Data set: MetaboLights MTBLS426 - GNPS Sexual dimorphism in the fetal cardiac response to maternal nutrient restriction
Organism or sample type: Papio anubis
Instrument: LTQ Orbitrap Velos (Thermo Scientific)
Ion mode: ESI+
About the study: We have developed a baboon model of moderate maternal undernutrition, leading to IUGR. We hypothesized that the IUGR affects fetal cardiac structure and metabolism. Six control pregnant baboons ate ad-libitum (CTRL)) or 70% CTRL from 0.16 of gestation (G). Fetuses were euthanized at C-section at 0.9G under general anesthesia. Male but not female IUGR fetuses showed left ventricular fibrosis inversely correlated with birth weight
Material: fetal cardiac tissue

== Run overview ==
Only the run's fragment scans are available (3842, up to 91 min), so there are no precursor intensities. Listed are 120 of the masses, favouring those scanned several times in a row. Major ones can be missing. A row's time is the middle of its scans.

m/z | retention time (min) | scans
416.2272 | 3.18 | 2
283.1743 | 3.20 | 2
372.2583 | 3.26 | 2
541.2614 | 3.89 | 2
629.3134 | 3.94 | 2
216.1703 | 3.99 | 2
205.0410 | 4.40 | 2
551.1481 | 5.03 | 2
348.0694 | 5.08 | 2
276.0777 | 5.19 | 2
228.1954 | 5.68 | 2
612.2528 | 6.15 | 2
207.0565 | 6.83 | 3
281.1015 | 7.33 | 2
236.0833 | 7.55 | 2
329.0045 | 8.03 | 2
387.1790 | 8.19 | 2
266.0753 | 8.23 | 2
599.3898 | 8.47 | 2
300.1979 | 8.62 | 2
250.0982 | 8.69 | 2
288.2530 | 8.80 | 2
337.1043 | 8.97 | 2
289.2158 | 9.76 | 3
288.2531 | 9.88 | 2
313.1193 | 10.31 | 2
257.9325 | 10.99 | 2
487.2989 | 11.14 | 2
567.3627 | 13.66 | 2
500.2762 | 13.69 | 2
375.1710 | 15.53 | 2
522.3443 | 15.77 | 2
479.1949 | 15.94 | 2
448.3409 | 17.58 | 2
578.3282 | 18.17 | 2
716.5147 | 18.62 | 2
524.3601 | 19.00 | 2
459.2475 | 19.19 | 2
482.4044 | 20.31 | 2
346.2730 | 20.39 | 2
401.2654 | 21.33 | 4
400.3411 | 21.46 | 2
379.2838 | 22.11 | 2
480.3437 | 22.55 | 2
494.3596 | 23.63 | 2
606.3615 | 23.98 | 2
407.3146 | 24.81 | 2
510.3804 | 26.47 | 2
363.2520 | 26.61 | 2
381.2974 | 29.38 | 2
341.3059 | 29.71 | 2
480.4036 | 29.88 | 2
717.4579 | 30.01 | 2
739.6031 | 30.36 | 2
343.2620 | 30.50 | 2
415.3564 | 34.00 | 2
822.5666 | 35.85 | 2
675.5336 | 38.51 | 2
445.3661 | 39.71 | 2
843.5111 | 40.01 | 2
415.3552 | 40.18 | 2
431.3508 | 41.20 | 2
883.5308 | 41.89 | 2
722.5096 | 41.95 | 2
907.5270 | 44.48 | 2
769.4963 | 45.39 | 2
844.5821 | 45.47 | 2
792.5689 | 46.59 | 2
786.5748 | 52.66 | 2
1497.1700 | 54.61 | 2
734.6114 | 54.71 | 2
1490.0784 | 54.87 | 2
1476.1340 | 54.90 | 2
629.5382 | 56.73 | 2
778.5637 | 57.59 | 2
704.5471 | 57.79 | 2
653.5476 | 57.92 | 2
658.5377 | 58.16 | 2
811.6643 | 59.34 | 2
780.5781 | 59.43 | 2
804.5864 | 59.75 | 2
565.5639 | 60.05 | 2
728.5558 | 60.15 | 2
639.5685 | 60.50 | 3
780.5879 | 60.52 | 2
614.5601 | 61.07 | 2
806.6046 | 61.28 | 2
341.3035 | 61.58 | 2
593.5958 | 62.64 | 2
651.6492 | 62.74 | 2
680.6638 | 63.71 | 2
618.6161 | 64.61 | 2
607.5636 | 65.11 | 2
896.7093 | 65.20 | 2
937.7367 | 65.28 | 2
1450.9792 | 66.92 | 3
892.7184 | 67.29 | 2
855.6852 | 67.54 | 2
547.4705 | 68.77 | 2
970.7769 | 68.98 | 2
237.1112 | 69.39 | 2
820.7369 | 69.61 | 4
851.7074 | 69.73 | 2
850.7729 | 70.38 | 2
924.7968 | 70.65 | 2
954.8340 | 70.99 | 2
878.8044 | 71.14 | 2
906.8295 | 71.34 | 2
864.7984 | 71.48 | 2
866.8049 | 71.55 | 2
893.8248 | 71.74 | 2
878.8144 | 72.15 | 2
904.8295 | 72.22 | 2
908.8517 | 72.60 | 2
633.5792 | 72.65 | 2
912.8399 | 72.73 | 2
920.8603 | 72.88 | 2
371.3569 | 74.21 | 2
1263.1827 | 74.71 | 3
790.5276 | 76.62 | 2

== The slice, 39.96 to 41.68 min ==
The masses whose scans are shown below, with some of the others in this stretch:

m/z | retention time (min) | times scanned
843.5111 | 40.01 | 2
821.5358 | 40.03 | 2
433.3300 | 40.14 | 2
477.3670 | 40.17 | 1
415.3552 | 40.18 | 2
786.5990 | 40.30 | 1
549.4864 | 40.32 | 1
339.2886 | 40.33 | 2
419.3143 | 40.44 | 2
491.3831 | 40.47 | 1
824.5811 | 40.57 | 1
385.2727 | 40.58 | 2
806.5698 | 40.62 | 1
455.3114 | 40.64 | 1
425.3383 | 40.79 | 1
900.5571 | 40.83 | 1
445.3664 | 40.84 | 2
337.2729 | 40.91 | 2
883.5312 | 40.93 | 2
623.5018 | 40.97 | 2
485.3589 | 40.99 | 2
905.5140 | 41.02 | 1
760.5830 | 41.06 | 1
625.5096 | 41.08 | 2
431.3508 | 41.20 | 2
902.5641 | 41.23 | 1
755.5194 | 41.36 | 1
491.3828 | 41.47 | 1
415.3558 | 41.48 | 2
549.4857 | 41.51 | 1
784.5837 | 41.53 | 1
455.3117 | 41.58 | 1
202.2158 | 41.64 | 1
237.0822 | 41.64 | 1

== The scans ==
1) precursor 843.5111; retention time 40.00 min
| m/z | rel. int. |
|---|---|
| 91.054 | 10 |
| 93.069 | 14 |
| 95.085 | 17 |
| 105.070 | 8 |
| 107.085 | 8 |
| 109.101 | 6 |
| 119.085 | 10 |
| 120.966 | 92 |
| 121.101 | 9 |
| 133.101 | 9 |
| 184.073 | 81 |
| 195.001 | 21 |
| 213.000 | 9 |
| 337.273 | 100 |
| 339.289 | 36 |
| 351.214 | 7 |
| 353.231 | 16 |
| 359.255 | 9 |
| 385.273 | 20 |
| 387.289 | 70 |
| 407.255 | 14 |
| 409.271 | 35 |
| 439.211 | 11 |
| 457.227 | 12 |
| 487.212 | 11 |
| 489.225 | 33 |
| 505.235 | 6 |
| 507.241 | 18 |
Low-mass fragments fit 133.101 C10H13+, 121.101 C9H13+, 119.085 C9H11+, 109.101 C8H13+, 107.085 C8H11+, 105.070 C8H9+, 95.085 C7H11+, 93.069 C7H9+, 91.054 C7H7+. No confident formula. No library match.

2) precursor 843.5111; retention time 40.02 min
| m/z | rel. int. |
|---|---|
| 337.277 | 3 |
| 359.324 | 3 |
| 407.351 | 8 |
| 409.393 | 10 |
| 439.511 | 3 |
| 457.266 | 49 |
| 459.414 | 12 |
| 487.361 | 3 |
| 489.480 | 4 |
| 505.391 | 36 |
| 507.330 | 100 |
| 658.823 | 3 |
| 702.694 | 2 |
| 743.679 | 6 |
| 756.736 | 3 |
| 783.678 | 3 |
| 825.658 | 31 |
Ion formula probably C46H77NaO10P+.
Peaks:
- 459.414 C29H56NaO2+

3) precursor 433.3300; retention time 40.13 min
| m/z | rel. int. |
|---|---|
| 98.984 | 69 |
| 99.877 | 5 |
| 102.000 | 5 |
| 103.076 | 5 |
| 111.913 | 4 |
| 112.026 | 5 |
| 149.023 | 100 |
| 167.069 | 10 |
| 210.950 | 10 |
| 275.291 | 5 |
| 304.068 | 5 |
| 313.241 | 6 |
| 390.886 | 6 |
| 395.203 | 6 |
Ion C27H45O4+, likely [M+H]+ of C27H44O4; structure open. This scan alone may not settle the call.
Peaks:
- 167.069 C9H11O3+
- 149.023 C8H5O3+
- 103.076 C5H11O2+

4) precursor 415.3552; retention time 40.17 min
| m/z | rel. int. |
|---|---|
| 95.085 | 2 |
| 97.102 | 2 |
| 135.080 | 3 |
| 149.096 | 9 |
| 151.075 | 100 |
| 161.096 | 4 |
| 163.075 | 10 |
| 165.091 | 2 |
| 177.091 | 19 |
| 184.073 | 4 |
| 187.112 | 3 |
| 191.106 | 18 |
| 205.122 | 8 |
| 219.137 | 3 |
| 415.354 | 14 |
Composition C28H47O2+; not identified further.
Peaks:
- 415.354 C28H47O2+ (precursor)
- 205.122 C13H17O2+
- 191.106 C12H15O2+
- 177.091 C11H13O2+
- 163.075 C10H11O2+
- 161.096 C11H13O+
- 151.075 C9H11O2+
- 149.096 C10H13O+

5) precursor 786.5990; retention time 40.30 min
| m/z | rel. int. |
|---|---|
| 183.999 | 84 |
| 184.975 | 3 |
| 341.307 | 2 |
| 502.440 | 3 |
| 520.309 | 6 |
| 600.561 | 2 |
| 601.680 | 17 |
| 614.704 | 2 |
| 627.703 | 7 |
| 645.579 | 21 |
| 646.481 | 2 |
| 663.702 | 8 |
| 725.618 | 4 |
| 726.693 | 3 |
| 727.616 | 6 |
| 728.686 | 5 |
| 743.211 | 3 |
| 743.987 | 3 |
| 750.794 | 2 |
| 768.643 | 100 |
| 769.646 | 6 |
Ion formula probably C44H85NO8P+. Much of the strong signal is not assigned to this ion.

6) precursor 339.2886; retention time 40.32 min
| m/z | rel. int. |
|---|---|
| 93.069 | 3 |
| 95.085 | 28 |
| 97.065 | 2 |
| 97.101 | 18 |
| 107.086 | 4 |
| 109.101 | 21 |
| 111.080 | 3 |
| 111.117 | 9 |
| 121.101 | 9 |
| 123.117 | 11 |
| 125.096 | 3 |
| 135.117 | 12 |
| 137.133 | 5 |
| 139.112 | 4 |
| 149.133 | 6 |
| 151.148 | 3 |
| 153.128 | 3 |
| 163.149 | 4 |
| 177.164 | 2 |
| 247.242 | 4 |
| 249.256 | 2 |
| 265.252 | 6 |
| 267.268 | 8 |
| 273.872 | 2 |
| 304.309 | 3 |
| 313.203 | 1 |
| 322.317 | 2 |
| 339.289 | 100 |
Composition C21H39O3+; not identified further.
Peaks:
- 339.289 C21H39O3+ (precursor)
- 267.268 C18H35O+ (loss of C3H4O2)
- 265.252 C18H33O+ (loss of C3H6O2)
- 249.256 C18H33+ (loss of C3H6O3)
- 247.242 C18H31+ (loss of C3H8O3)
- 177.164 C13H21+
- 163.149 C12H19+
- 153.128 C10H17O+
- 151.148 C11H19+
- 149.133 C11H17+
- 139.112 C9H15O+
- 137.133 C10H17+
- 135.117 C10H15+
- 125.096 C8H13O+
- 123.117 C9H15+
- 121.101 C9H13+
- 111.117 C8H15+
- 111.080 C7H11O+
- 109.101 C8H13+
- 107.086 C8H11+
- 97.101 C7H13+
- 97.065 C6H9O+
- 95.085 C7H11+
- 93.069 C7H9+

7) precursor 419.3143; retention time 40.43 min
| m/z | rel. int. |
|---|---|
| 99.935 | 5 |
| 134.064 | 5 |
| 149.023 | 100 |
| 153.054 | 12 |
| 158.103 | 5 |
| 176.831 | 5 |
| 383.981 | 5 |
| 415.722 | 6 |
Ion C26H43O4+, likely [M+H]+ of C26H42O4; structure open. Class: Benzene and substituted derivatives.
Peaks:
- 153.054 C8H9O3+
- 149.023 C8H5O3+

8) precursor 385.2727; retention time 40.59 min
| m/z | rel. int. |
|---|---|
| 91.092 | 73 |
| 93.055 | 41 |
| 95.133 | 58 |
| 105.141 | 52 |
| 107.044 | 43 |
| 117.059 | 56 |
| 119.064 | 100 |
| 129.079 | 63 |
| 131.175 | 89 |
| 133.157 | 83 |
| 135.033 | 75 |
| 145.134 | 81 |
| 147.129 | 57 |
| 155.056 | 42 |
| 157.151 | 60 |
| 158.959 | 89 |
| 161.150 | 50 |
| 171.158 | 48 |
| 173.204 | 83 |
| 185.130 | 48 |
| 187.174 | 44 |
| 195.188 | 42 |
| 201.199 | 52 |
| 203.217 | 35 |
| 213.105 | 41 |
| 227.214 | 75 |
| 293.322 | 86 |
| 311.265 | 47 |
Composition C25H37O3+; not identified further. This scan alone may not settle the call. Much of the strong signal is not assigned to this ion.

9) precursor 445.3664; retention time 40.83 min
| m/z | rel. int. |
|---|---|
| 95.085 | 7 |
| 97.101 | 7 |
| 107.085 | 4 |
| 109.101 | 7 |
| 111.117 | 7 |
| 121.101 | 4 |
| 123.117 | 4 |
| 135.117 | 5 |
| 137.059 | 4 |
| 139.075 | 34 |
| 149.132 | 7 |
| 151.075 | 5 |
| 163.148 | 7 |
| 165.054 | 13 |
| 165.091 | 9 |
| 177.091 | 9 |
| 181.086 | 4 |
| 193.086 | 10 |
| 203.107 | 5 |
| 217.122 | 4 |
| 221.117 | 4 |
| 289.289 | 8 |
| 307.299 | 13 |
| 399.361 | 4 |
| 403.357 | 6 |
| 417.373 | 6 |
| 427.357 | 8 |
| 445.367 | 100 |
Composition C29H49O3+; not identified further.
Peaks:
- 445.367 C29H49O3+ (precursor)
- 427.357 C29H47O2+ (loss of H2O)
- 417.373 C28H49O2+ (loss of CO)
- 403.357 C27H47O2+ (loss of C2H2O)
- 399.361 C28H47O+ (loss of CH2O2)
- 307.299 C21H39O+
- 289.289 C21H37+
- 221.117 C13H17O3+
- 217.122 C14H17O2+
- 203.107 C13H15O2+
- 193.086 C11H13O3+
- 181.086 C10H13O3+
- 177.091 C11H13O2+
- 165.091 C10H13O2+
- 165.054 C9H9O3+
- 163.148 C12H19+
- 151.075 C9H11O2+
- 149.132 C11H17+
- 139.075 C8H11O2+
- 137.059 C8H9O2+
- 135.117 C10H15+
- 123.117 C9H15+
- 121.101 C9H13+
- 111.117 C8H15+
- 109.101 C8H13+
- 107.085 C8H11+
- 97.101 C7H13+
- 95.085 C7H11+

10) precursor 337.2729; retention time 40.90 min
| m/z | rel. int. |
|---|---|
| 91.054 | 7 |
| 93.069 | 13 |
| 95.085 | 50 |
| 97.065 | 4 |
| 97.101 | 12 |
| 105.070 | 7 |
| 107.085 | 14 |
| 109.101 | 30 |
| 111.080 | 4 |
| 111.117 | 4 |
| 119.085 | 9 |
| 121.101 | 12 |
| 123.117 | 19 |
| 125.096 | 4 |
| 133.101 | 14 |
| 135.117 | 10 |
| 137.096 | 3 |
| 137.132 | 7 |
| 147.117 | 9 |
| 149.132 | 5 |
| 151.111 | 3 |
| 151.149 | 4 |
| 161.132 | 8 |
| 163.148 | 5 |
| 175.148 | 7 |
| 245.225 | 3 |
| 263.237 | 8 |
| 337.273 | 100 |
Composition C21H37O3+; not identified further.
Peaks:
- 337.273 C21H37O3+ (precursor)
- 263.237 C18H31O+ (loss of C3H6O2)
- 245.225 C18H29+ (loss of C3H8O3)
- 175.148 C13H19+
- 163.148 C12H19+
- 161.132 C12H17+
- 151.149 C11H19+
- 151.111 C10H15O+
- 149.132 C11H17+
- 147.117 C11H15+
- 137.132 C10H17+
- 137.096 C9H13O+
- 135.117 C10H15+
- 133.101 C10H13+
- 125.096 C8H13O+
- 123.117 C9H15+
- 121.101 C9H13+
- 119.085 C9H11+
- 111.117 C8H15+
- 111.080 C7H11O+
- 109.101 C8H13+
- 107.085 C8H11+
- 105.070 C8H9+
- 97.101 C7H13+
- 97.065 C6H9O+
- 95.085 C7H11+
- 93.069 C7H9+
- 91.054 C7H7+

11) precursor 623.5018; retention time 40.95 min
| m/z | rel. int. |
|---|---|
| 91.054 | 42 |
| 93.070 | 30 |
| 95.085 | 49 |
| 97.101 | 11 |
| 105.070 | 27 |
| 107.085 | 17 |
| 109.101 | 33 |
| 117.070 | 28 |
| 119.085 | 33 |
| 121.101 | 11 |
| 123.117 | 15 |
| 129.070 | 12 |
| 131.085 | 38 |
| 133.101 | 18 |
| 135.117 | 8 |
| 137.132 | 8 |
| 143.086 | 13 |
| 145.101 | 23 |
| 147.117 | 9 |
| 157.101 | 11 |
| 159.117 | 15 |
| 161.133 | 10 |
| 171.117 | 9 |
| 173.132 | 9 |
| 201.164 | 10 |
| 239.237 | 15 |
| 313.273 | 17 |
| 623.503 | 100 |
Composition C41H67O4+; not identified further. Class: Glycerolipids.
Peaks:
- 623.503 C41H67O4+ (precursor)
- 313.273 C19H37O3+
- 239.237 C16H31O+
- 201.164 C15H21+
- 173.132 C13H17+
- 171.117 C13H15+
- 161.133 C12H17+
- 159.117 C12H15+
- 157.101 C12H13+
- 147.117 C11H15+
- 145.101 C11H13+
- 143.086 C11H11+
- 137.132 C10H17+
- 135.117 C10H15+
- 133.101 C10H13+
- 131.085 C10H11+
- 129.070 C10H9+
- 123.117 C9H15+
- 121.101 C9H13+
- 119.085 C9H11+
- 117.070 C9H9+
- 109.101 C8H13+
- 107.085 C8H11+
- 105.070 C8H9+
- 97.101 C7H13+
- 95.085 C7H11+
- 93.070 C7H9+
- 91.054 C7H7+

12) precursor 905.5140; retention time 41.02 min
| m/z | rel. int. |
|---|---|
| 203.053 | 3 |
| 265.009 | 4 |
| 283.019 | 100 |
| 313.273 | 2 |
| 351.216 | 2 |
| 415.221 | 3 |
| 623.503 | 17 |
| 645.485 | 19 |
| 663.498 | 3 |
[M+Na]+ of PI 38:6, C47H79O13P.
Peaks:
- 283.019 C6H13NaO9P+

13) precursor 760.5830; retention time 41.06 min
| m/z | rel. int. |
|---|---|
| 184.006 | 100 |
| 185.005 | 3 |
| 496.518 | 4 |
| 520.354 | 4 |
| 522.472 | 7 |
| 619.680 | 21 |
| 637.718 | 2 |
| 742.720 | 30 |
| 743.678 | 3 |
Ion formula probably C42H83NO8P+. This spectrum alone may not be enough to confirm it.

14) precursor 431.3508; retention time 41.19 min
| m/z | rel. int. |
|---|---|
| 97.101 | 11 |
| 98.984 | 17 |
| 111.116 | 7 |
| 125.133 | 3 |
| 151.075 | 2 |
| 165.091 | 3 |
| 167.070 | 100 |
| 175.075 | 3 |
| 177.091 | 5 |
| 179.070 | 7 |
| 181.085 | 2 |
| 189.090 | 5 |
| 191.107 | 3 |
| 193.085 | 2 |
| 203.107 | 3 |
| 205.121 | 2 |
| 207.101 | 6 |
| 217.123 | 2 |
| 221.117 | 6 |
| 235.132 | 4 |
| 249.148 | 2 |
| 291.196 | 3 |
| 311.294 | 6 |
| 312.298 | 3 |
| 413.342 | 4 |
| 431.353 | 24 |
Formula only (level 4): ion C28H47O3+; adduct uncertain.
Peaks:
- 431.353 C28H47O3+ (precursor)
- 311.294 C20H39O2+
- 221.117 C13H17O3+
- 207.101 C12H15O3+
- 189.090 C12H13O2+
- 179.070 C10H11O3+
- 177.091 C11H13O2+
- 167.070 C9H11O3+
- 111.116 C8H15+
- 97.101 C7H13+

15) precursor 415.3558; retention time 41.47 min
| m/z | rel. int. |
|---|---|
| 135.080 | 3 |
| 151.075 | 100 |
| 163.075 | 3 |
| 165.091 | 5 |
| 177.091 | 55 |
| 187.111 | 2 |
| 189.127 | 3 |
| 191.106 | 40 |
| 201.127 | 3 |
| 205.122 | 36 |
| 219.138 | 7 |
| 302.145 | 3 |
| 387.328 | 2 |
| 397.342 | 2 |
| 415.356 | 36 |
Composition C28H47O2+; not identified further.
Peaks:
- 415.356 C28H47O2+ (precursor)
- 219.138 C14H19O2+
- 205.122 C13H17O2+
- 191.106 C12H15O2+
- 177.091 C11H13O2+
- 165.091 C10H13O2+
- 151.075 C9H11O2+

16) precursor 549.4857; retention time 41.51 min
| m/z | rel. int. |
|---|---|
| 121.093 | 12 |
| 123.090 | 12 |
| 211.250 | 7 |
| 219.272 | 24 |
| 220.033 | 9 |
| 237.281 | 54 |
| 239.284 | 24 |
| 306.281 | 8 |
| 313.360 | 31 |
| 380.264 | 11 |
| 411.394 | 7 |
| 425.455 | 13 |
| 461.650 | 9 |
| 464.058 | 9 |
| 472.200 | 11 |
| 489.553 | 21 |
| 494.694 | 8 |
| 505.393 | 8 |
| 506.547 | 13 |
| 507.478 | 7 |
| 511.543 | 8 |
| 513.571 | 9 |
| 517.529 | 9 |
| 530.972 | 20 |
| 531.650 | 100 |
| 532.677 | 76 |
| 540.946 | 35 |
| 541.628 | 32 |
Composition C35H65O4+; not identified further. This scan alone may not settle the call. Much of the strong signal is not assigned to this ion.

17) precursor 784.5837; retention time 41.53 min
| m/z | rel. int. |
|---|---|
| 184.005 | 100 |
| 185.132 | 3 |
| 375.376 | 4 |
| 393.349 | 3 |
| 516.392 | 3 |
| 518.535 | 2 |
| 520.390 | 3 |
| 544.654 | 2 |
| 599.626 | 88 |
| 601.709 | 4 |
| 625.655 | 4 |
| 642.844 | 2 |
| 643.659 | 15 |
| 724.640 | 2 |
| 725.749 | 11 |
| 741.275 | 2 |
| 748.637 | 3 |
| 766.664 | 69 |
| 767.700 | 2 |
Ion formula probably C44H83NO8P+.

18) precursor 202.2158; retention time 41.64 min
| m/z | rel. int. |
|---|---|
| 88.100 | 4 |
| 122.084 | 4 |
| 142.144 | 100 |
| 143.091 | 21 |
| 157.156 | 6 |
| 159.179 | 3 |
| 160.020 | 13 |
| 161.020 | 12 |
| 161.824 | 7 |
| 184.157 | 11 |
Ion formula probably C12H28NO+. Much of the strong signal is not assigned to this ion.

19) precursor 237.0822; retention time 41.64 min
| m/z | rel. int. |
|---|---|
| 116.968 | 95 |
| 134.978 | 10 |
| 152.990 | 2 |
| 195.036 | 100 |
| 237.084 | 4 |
Reads as inorganic or metal-containing ion.

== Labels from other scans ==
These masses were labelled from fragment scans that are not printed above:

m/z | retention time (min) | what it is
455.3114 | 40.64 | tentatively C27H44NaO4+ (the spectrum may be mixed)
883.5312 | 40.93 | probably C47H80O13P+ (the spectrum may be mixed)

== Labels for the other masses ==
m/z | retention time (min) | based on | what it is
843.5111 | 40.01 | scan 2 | tentatively C46H77NaO10P+
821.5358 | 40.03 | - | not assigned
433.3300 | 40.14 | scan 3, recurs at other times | probably C27H44O4 [M+H]+ (perhaps background, or a peak's tail)
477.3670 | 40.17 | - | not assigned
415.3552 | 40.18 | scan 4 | C28H47O2+
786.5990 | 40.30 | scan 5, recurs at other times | tentatively C44H85NO8P+ (the spectrum may be mixed) (perhaps background, or a peak's tail)
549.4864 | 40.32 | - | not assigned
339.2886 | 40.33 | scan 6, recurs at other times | C21H39O3+ (perhaps background, or a peak's tail)
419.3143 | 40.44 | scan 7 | probably C26H42O4 [M+H]+
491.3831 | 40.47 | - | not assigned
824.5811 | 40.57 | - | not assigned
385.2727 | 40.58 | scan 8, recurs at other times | probably C25H37O3+ (the spectrum may be mixed) (perhaps background, or a peak's tail)
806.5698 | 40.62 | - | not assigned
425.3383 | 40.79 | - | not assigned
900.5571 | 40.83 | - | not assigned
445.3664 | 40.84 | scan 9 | C29H49O3+
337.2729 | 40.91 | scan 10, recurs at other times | C21H37O3+ (perhaps background, or a peak's tail)
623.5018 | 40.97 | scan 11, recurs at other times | C41H67O4+ (perhaps background, or a peak's tail)
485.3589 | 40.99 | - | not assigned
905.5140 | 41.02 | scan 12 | PI 38:6, C47H79O13P [M+Na]+
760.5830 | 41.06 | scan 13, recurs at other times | tentatively C42H83NO8P+ (perhaps background, or a peak's tail)
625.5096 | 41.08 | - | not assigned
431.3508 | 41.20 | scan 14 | C28H47O3+
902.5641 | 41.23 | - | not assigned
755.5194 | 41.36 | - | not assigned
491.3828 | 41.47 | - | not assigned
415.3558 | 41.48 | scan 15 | C28H47O2+
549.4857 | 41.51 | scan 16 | probably C35H65O4+ (the spectrum may be mixed)
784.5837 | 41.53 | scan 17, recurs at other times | tentatively C44H83NO8P+ (perhaps background, or a peak's tail)
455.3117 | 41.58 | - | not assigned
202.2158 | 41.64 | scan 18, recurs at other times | tentatively C12H28NO+ (the spectrum may be mixed) (perhaps background, or a peak's tail)
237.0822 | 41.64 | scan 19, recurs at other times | probably an inorganic or metal-containing ion (perhaps background, or a peak's tail)